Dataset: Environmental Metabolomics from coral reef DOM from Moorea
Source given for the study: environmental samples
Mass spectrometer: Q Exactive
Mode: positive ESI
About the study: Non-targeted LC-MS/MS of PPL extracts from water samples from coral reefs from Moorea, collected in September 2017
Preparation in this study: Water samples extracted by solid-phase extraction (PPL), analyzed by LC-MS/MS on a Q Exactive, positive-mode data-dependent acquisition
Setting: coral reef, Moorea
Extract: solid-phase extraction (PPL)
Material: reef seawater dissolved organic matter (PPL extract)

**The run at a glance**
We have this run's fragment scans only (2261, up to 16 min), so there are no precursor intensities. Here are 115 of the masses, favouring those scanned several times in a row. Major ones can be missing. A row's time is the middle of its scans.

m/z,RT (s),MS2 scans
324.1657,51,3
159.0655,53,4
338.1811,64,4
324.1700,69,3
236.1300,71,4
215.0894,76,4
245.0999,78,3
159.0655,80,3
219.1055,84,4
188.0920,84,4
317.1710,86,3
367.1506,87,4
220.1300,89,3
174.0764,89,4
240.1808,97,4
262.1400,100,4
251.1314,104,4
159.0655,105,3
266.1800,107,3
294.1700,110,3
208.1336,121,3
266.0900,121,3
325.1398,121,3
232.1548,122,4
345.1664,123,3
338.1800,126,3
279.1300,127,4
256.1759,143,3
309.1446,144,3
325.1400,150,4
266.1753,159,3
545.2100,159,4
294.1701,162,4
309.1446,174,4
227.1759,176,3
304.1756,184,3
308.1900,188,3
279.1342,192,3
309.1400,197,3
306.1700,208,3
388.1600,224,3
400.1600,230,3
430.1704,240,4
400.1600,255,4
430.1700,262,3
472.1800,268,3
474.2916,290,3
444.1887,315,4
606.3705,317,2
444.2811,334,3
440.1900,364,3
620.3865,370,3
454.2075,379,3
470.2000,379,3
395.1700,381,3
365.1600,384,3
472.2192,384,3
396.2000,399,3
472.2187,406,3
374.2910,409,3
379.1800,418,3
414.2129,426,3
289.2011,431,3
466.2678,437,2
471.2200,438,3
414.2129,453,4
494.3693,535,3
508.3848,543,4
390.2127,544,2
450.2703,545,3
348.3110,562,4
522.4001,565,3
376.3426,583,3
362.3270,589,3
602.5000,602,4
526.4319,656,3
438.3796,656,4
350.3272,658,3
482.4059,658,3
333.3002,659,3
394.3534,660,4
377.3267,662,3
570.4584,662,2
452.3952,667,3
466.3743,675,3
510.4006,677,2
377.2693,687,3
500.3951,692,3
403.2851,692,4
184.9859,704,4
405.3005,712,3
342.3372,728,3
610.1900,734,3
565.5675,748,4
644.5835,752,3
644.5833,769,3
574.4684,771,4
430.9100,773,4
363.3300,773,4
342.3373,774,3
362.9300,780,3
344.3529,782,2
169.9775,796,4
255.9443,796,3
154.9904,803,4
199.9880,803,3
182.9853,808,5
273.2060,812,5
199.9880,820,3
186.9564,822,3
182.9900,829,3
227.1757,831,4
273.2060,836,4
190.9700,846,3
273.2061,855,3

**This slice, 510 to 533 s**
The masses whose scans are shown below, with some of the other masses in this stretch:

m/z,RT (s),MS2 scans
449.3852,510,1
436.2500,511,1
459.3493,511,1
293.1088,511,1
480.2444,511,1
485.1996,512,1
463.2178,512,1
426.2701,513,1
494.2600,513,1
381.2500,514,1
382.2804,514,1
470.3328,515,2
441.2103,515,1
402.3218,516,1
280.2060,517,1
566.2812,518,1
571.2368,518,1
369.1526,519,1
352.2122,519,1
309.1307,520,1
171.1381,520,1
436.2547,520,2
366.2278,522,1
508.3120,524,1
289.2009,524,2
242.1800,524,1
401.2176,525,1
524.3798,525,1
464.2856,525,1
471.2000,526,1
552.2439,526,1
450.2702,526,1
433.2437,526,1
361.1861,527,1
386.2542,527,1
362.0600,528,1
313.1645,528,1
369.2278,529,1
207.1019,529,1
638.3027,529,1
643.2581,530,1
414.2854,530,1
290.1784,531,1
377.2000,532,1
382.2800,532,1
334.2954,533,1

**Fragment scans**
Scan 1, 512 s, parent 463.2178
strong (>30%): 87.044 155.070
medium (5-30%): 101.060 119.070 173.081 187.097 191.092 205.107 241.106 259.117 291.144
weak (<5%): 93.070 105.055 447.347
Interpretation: C21H35O11+; most likely C21H34O11 as [M+H]+. No structure assigned. Class: Carboxylic acids and derivatives.
Assigned peaks:
291.144 = C13H23O7+
259.117 = C12H19O6+
205.107 = C9H17O5+
191.092 = C8H15O5+
187.097 = C9H15O4+
173.081 = C8H13O4+
155.070 = C8H11O3+
119.070 = C5H11O3+
105.055 = C4H9O3+
101.060 = C5H9O2+
87.044 = C4H7O2+

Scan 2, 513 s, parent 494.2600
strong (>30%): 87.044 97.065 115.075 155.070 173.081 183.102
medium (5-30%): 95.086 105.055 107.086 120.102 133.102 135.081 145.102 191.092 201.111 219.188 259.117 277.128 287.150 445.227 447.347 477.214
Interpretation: Composition C22H40NO11+; not identified further.
Assigned peaks:
287.150 = C14H23O6+
277.128 = C12H21O7+
259.117 = C12H19O6+
191.092 = C8H15O5+
183.102 = C10H15O3+
173.081 = C8H13O4+
155.070 = C8H11O3+
145.102 = C11H13+
135.081 = C9H11O+
133.102 = C10H13+
115.075 = C6H11O2+
107.086 = C8H11+
105.055 = C4H9O3+
97.065 = C6H9O+
95.086 = C7H11+
87.044 = C4H7O2+

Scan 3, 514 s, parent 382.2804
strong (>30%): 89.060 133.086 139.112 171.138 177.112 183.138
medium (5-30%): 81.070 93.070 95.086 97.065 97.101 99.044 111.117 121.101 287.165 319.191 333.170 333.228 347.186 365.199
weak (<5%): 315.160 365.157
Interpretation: C18H40NO7+; most likely C18H36O7 as [M+NH4]+. No structure assigned.
Assigned peaks:
333.228 = C17H33O6+
183.138 = C11H19O2+
177.112 = C8H17O4+
171.138 = C10H19O2+
139.112 = C9H15O+
133.086 = C6H13O3+
121.101 = C9H13+
111.117 = C8H15+
99.044 = C5H7O2+
97.101 = C7H13+
97.065 = C6H9O+
95.086 = C7H11+
93.070 = C7H9+
89.060 = C4H9O2+
81.070 = C6H9+

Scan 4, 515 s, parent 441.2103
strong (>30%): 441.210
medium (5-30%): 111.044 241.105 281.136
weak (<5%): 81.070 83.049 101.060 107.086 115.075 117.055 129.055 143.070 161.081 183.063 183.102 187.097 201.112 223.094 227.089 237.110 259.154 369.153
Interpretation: C20H34NaO9+; most likely C20H34O9 as [M+Na]+. No structure assigned.
Assigned peaks:
441.210 = C20H34NaO9+ (precursor)
369.153 = C16H26NaO8+ loss of C4H8O
281.136 = C13H22NaO5+
259.154 = C13H23O5+
241.105 = C10H18NaO5+
237.110 = C11H18NaO4+
227.089 = C9H16NaO5+
223.094 = C10H16NaO4+
201.112 = C10H17O4+
187.097 = C9H15O4+
183.102 = C10H15O3+
183.063 = C7H12NaO4+
161.081 = C7H13O4+
143.070 = C7H11O3+
129.055 = C6H9O3+
117.055 = C5H9O3+
115.075 = C6H11O2+
111.044 = C6H7O2+
107.086 = C8H11+
101.060 = C5H9O2+
83.049 = C5H7O+
81.070 = C6H9+

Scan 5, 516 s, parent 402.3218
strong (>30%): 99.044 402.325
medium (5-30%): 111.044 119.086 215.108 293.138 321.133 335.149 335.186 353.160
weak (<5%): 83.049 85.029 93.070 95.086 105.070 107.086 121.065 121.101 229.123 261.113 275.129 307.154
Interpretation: Composition C22H44NO5+; not identified further.
Assigned peaks:
402.325 = C22H44NO5+ (precursor)
121.065 = C8H9O+
119.086 = C9H11+
111.044 = C6H7O2+
107.086 = C8H11+
105.070 = C8H9+
99.044 = C5H7O2+
95.086 = C7H11+
93.070 = C7H9+
85.029 = C4H5O2+
83.049 = C5H7O+

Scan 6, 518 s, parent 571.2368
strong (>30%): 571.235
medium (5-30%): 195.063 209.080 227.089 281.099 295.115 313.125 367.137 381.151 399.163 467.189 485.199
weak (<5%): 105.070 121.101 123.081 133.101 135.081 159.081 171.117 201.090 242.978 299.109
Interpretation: C25H40NaO13+; most likely C25H40O13 as [M+Na]+. No structure assigned.
Assigned peaks:
571.235 = C25H40NaO13+ (precursor)
485.199 = C21H34NaO11+ loss of C4H6O2
467.189 = C21H32NaO10+
399.163 = C17H28NaO9+
381.151 = C17H26NaO8+
367.137 = C16H24NaO8+
313.125 = C13H22NaO7+
295.115 = C13H20NaO6+
281.099 = C12H18NaO6+
227.089 = C9H16NaO5+
209.080 = C9H14NaO4+
195.063 = C8H12NaO4+
171.117 = C13H15+
159.081 = C11H11O+
135.081 = C9H11O+
133.101 = C10H13+
123.081 = C8H11O+
121.101 = C9H13+
105.070 = C8H9+
Structure candidates for C25H40O13 [M+Na]+, most likely first:
COC(=O)CC(C)OC(=O)CC(C)OC(=O)CC(C)OC(=O)CC(C)OC(=O)CC(C)OC(=O)CC(C)O (in silico), p=0.08
CCC(O)C(=O)OC(CC)C(=O)OC(CC)C(=O)OC(CC)C(=O)OC(CC)C(=O)OC(CC)C(=O)OC, p=0.05
something else, p=0.87

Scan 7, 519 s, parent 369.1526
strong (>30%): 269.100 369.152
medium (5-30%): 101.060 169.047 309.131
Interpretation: C16H26NaO8+; most likely C16H26O8 as [M+Na]+. No structure assigned.
Assigned peaks:
369.152 = C16H26NaO8+ (precursor)
309.131 = C14H22NaO6+ loss of C2H4O2
269.100 = C11H18NaO6+
169.047 = C6H10NaO4+
101.060 = C5H9O2+

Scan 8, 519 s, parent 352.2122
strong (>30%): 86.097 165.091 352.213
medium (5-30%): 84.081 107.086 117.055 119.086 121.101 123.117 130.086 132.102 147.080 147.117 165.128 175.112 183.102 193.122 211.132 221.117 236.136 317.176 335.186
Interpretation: Composition C19H30NO5+; not identified further. Class: Carboxylic acids and derivatives.
Assigned peaks:
352.213 = C19H30NO5+ (precursor)
335.186 = C19H27O5+ loss of NH3
317.176 = C19H25O4+ loss of H2O + NH3
221.117 = C13H17O3+
193.122 = C12H17O2+
183.102 = C10H15O3+
175.112 = C12H15O+
165.128 = C11H17O+
165.091 = C10H13O2+
147.117 = C11H15+
147.080 = C10H11O+
132.102 = C6H14NO2+
130.086 = C6H12NO2+
123.117 = C9H15+
121.101 = C9H13+
119.086 = C9H11+
117.055 = C5H9O3+
107.086 = C8H11+
86.097 = C5H12N+
84.081 = C5H10N+

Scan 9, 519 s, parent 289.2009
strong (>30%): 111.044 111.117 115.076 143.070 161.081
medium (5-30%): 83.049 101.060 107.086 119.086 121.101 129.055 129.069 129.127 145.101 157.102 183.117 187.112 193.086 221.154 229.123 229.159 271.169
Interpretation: C15H29O5+; most likely C15H28O5 as [M+H]+. No structure assigned.
Assigned peaks:
221.154 = C14H21O2+
187.112 = C13H15O+
161.081 = C7H13O4+
157.102 = C12H13+
145.101 = C11H13+
143.070 = C7H11O3+
129.127 = C8H17O+
129.069 = C10H9+
129.055 = C6H9O3+
121.101 = C9H13+
119.086 = C9H11+
115.076 = C6H11O2+
111.117 = C8H15+
111.044 = C6H7O2+
107.086 = C8H11+
101.060 = C5H9O2+
83.049 = C5H7O+

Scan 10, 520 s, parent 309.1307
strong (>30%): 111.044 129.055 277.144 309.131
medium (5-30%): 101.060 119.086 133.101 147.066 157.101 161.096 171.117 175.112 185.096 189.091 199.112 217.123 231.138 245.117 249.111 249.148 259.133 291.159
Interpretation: C14H22NaO6+; most likely C14H22O6 as [M+Na]+. No structure assigned. A better scan would help confirm this.
Assigned peaks:
309.131 = C14H22NaO6+ (precursor)
249.111 = C12H18NaO4+ loss of C2H4O2
217.123 = C14H17O2+
189.091 = C12H13O2+
185.096 = C13H13O+
175.112 = C12H15O+
171.117 = C13H15+
161.096 = C11H13O+
157.101 = C12H13+
147.066 = C6H11O4+
133.101 = C10H13+
129.055 = C6H9O3+
119.086 = C9H11+
111.044 = C6H7O2+
101.060 = C5H9O2+

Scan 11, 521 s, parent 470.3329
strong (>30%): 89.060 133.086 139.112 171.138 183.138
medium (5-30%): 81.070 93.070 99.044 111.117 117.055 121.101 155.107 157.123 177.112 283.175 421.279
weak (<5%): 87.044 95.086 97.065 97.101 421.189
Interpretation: C22H48NO9+; most likely C22H44O9 as [M+NH4]+. No structure assigned.
Assigned peaks:
421.279 = C21H41O8+
283.175 = C12H27O7+
183.138 = C11H19O2+
177.112 = C8H17O4+
171.138 = C10H19O2+
157.123 = C9H17O2+
155.107 = C9H15O2+
139.112 = C9H15O+
133.086 = C6H13O3+
121.101 = C9H13+
117.055 = C5H9O3+
111.117 = C8H15+
99.044 = C5H7O2+
97.101 = C7H13+
97.065 = C6H9O+
95.086 = C7H11+
93.070 = C7H9+
89.060 = C4H9O2+
87.044 = C4H7O2+
81.070 = C6H9+

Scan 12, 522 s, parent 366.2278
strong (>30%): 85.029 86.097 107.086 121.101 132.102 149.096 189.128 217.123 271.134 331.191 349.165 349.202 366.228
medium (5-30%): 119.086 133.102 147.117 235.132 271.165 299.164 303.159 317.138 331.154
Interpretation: Composition C20H32NO5+; not identified further.
Assigned peaks:
366.228 = C20H32NO5+ (precursor)
349.202 = C20H29O5+ loss of NH3
331.191 = C20H27O4+ loss of H2O + NH3
303.159 = C18H23O4+
299.164 = C19H23O3+
271.134 = C17H19O3+
217.123 = C14H17O2+
189.128 = C13H17O+
149.096 = C10H13O+
147.117 = C11H15+
133.102 = C10H13+
121.101 = C9H13+
119.086 = C9H11+
107.086 = C8H11+
85.029 = C4H5O2+

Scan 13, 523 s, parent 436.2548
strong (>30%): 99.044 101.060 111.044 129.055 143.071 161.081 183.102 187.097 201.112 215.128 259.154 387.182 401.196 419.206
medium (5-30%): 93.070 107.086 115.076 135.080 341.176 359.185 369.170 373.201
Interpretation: Comes out with scan 4, and the two masses fit one molecule, C20H34O9, as [M+Na]+ there and [M+NH4]+ here. [M+NH4]+ of C20H34O9; probably (AA-BD)2 linear, O=C(O)CCCCC(=O)OCCCCOC(=O)CCCCC(=O)OCCCCO or a near isomer.
Assigned peaks:
259.154 = C13H23O5+
215.128 = C11H19O4+
201.112 = C10H17O4+
187.097 = C9H15O4+
183.102 = C10H15O3+
161.081 = C7H13O4+
143.071 = C7H11O3+
135.080 = C9H11O+
129.055 = C6H9O3+
115.076 = C6H11O2+
111.044 = C6H7O2+
107.086 = C8H11+
101.060 = C5H9O2+
99.044 = C5H7O2+
93.070 = C7H9+

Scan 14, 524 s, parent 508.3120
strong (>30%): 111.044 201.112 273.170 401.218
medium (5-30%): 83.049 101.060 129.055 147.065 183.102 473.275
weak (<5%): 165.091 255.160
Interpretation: C24H46NO10+; most likely C24H42O10 as [M+NH4]+. No structure assigned.
Assigned peaks:
473.275 = C24H41O9+ loss of H2O + NH3
273.170 = C14H25O5+
255.160 = C14H23O4+
201.112 = C10H17O4+
183.102 = C10H15O3+
147.065 = C6H11O4+
129.055 = C6H9O3+
111.044 = C6H7O2+
101.060 = C5H9O2+
83.049 = C5H7O+
Structure candidates for C24H42O10 [M+NH4]+, most likely first:
O=C(CCCCC(=O)OCCCCOC(=O)CCCCC(=O)OCCCCO)OCCCCO, p=0.40
something else, p=0.60

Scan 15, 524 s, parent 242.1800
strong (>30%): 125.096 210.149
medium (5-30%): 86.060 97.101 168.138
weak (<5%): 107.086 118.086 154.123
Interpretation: Formula: undetermined. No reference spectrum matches.

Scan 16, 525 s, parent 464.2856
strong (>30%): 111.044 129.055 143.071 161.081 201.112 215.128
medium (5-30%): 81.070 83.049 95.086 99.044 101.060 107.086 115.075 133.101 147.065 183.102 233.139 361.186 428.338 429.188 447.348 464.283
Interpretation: C22H42NO9+; most likely C22H38O9 as [M+NH4]+. No structure assigned.
Assigned peaks:
464.283 = C22H42NO9+ (precursor)
361.186 = C17H29O8+
233.139 = C11H21O5+
215.128 = C11H19O4+
201.112 = C10H17O4+
183.102 = C10H15O3+
161.081 = C7H13O4+
147.065 = C6H11O4+
143.071 = C7H11O3+
133.101 = C10H13+
129.055 = C6H9O3+
115.075 = C6H11O2+
111.044 = C6H7O2+
107.086 = C8H11+
101.060 = C5H9O2+
99.044 = C5H7O2+
95.086 = C7H11+
83.049 = C5H7O+
81.070 = C6H9+

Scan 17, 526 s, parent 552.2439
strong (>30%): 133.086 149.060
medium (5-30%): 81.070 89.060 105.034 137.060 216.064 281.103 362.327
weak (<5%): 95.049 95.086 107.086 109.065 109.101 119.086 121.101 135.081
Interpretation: C27H38NO11+; most likely C27H34O11 as [M+NH4]+. No structure assigned.
Assigned peaks:
281.103 = C14H17O6+
149.060 = C9H9O2+
137.060 = C8H9O2+
135.081 = C9H11O+
133.086 = C6H13O3+
121.101 = C9H13+
119.086 = C9H11+
109.065 = C7H9O+
107.086 = C8H11+
105.034 = C7H5O+
95.086 = C7H11+
95.049 = C6H7O+
89.060 = C4H9O2+
81.070 = C6H9+

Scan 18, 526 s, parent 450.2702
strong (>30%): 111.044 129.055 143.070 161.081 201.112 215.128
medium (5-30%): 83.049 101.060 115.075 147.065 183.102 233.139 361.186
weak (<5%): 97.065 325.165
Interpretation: C21H40NO9+; most likely C21H36O9 as [M+NH4]+. No structure assigned.
Assigned peaks:
361.186 = C17H29O8+ loss of C4H11NO
233.139 = C11H21O5+
215.128 = C11H19O4+
201.112 = C10H17O4+
183.102 = C10H15O3+
161.081 = C7H13O4+
147.065 = C6H11O4+
143.070 = C7H11O3+
129.055 = C6H9O3+
115.075 = C6H11O2+
111.044 = C6H7O2+
101.060 = C5H9O2+
97.065 = C6H9O+
83.049 = C5H7O+

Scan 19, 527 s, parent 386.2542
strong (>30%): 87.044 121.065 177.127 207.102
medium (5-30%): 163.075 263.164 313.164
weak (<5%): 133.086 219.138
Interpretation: Likely Cc1cc(CCC(=O)OCCOCCOCCO)cc(C(C)(C)C)c1O (C20H32O6, [M+NH4]+).
Assigned peaks:
313.164 = C16H25O6+ (piece *c1cc(CCC(=O)OCCOCCOCCO)cc(C)c1O)
207.102 = C12H15O3+
177.127 = C12H17O+ (piece *Cc1cc(C)c(O)c(C(C)(C)C)c1)
163.075 = C10H11O2+
121.065 = C8H9O+
87.044 = C4H7O2+
Structure candidates for C20H32O6 [M+NH4]+, most likely first:
Cc1cc(CCC(=O)OCCOCCOCCO)cc(C(C)(C)C)c1O, p=0.80
something else, p=0.20

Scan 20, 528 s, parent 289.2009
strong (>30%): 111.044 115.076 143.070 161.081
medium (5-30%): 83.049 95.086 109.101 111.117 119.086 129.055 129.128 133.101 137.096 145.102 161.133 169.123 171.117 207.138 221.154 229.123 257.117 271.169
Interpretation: C15H29O5+; most likely C15H28O5 as [M+H]+. No structure assigned.
Assigned peaks:
221.154 = C14H21O2+
207.138 = C13H19O2+
171.117 = C13H15+
169.123 = C10H17O2+
161.133 = C12H17+
161.081 = C7H13O4+
145.102 = C11H13+
143.070 = C7H11O3+
137.096 = C9H13O+
133.101 = C10H13+
129.128 = C8H17O+
129.055 = C6H9O3+
119.086 = C9H11+
115.076 = C6H11O2+
111.117 = C8H15+
111.044 = C6H7O2+
109.101 = C8H13+
95.086 = C7H11+
83.049 = C5H7O+

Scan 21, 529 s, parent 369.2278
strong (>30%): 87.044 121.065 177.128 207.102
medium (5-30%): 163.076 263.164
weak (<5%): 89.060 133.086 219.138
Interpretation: Appears at about the same time as scan 19, and the two masses fit one molecule, C20H32O6, as [M+NH4]+ there and [M+H]+ here. That would make the ion C20H33O6+.
Assigned peaks:
263.164 = C16H23O3+
219.138 = C14H19O2+
207.102 = C12H15O3+
177.128 = C12H17O+
163.076 = C10H11O2+
121.065 = C8H9O+
87.044 = C4H7O2+

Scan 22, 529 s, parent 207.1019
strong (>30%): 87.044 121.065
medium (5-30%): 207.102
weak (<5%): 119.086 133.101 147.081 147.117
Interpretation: Composition C12H15O3+; not identified further.
Assigned peaks:
207.102 = C12H15O3+ (precursor)
121.065 = C8H9O+ loss of C4H6O2
87.044 = C4H7O2+

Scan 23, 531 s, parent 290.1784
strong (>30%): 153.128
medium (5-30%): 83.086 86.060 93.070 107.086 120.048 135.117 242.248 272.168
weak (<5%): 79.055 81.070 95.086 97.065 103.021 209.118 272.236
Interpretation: C14H28NO3S+; most likely C14H27NO3S as [M+H]+. No structure assigned.
Assigned peaks:
272.168 = C14H26NO2S+ loss of H2O
153.128 = C10H17O+
135.117 = C10H15+
120.048 = C4H10NOS+
107.086 = C8H11+
97.065 = C6H9O+
95.086 = C7H11+
93.070 = C7H9+
86.060 = C4H8NO+
83.086 = C6H11+
Structure candidates for C14H27NO3S [M+H]+, most likely first:
S-(2-acetamidoethyl) 3-hydroxydecanethioate, CCCCCCCC(O)CC(=O)SCCNC(C)=O, p=0.32
S-(2-acetamidoethyl) 5-hydroxy-4,6-dimethyloctanethioate, CCC(C)C(O)C(C)CCC(=O)SCCNC(C)=O, p=0.04
something else, p=0.64

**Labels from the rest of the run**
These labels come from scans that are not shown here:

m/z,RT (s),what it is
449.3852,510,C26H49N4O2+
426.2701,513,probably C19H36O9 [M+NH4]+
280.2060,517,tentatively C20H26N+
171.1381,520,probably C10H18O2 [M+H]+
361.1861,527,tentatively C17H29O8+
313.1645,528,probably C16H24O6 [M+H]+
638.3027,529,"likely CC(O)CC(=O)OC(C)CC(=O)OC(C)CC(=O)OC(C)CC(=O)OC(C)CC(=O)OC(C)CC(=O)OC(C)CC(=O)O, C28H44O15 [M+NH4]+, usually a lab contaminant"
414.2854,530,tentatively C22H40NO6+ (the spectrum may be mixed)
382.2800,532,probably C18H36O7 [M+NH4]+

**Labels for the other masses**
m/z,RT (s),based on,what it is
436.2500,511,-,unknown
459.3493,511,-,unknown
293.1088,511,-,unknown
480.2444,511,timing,probably [M+NH4]+ of the molecule that gives 463.2178 (C21H34O11)
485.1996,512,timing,probably [M+Na]+ of the molecule that gives 463.2178 (C21H34O11)
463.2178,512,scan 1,probably C21H34O11 [M+H]+
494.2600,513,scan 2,C22H40NO11+
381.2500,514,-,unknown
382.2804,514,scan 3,probably C18H36O7 [M+NH4]+
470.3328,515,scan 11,probably C22H44O9 [M+NH4]+
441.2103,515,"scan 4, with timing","probably [M+Na]+ of the molecule that gives 436.2547 (likely (AA-BD)2 linear or an isomer), usually a lab contaminant"
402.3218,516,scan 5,C22H44NO5+
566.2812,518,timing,probably [M+NH4]+ of the molecule that gives 571.2368 (C25H40O13)
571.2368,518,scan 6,probably C25H40O13 [M+Na]+
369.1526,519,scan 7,probably C16H26O8 [M+Na]+
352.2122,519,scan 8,C19H30NO5+
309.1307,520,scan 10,probably C14H22O6 [M+Na]+
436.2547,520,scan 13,"likely (AA-BD)2 linear or an isomer, C20H34O9 [M+NH4]+, usually a lab contaminant"
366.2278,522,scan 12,C20H32NO5+
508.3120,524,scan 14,probably C24H42O10 [M+NH4]+
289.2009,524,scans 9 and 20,probably C15H28O5 [M+H]+
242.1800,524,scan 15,unknown
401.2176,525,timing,"probably [M+H-H2O]+ of the molecule that gives 436.2547 (likely (AA-BD)2 linear or an isomer), usually a lab contaminant"
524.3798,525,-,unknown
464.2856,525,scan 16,probably C22H38O9 [M+NH4]+
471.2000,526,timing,probably [M+K]+ of the molecule that gives 450.2702 (C21H36O9)
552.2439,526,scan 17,probably C27H34O11 [M+NH4]+
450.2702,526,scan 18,probably C21H36O9 [M+NH4]+
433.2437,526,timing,probably [M+H]+ of the molecule that gives 450.2702 (C21H36O9)
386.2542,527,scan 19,"likely Cc1cc(CCC(=O)OCCOCCOCCO)cc(C(C)(C)C)c1O, C20H32O6 [M+NH4]+, usually a lab contaminant"
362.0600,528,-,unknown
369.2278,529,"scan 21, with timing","probably [M+H]+ of the molecule that gives 386.2542 (likely Cc1cc(CCC(=O)OCCOCCOCCO)cc(C(C)(C)C)c1O), usually a lab contaminant"
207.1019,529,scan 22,C12H15O3+
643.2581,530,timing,"probably [M+Na]+ of the molecule that gives 638.3027 (C28H44O15), usually a lab contaminant"
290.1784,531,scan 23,probably C14H27NO3S [M+H]+
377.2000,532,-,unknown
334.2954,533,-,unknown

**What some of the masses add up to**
- At 512 s, 3 masses probably come from one molecule, C21H34O11: 463.2178 [M+H]+, 485.1996 [M+Na]+ and 480.2444 [M+NH4]+.
- At 518 s, 2 masses probably come from one molecule, C25H40O13: 571.2368 [M+Na]+ and 566.2812 [M+NH4]+.
- At 520 s, 3 masses probably come from one molecule, likely (AA-BD)2 linear or an isomer (C20H34O9), usually a lab contaminant: 436.2547 [M+NH4]+, 441.2103 [M+Na]+ and 401.2176 [M+H-H2O]+.
- At 526 s, 3 masses probably come from one molecule, C21H36O9: 450.2702 [M+NH4]+, 433.2437 [M+H]+ and 471.2000 [M+K]+.
- At 527 s, 2 masses probably come from one molecule, likely Cc1cc(CCC(=O)OCCOCCOCCO)cc(C(C)(C)C)c1O (C20H32O6), usually a lab contaminant: 386.2542 [M+NH4]+ and 369.2278 [M+H]+.
- At 529 s, 2 masses probably come from one molecule, likely CC(O)CC(=O)OC(C)CC(=O)OC(C)CC(=O)OC(C)CC(=O)OC(C)CC(=O)OC(C)CC(=O)OC(C)CC(=O)O (C28H44O15), usually a lab contaminant: 638.3027 [M+NH4]+ and 643.2581 [M+Na]+.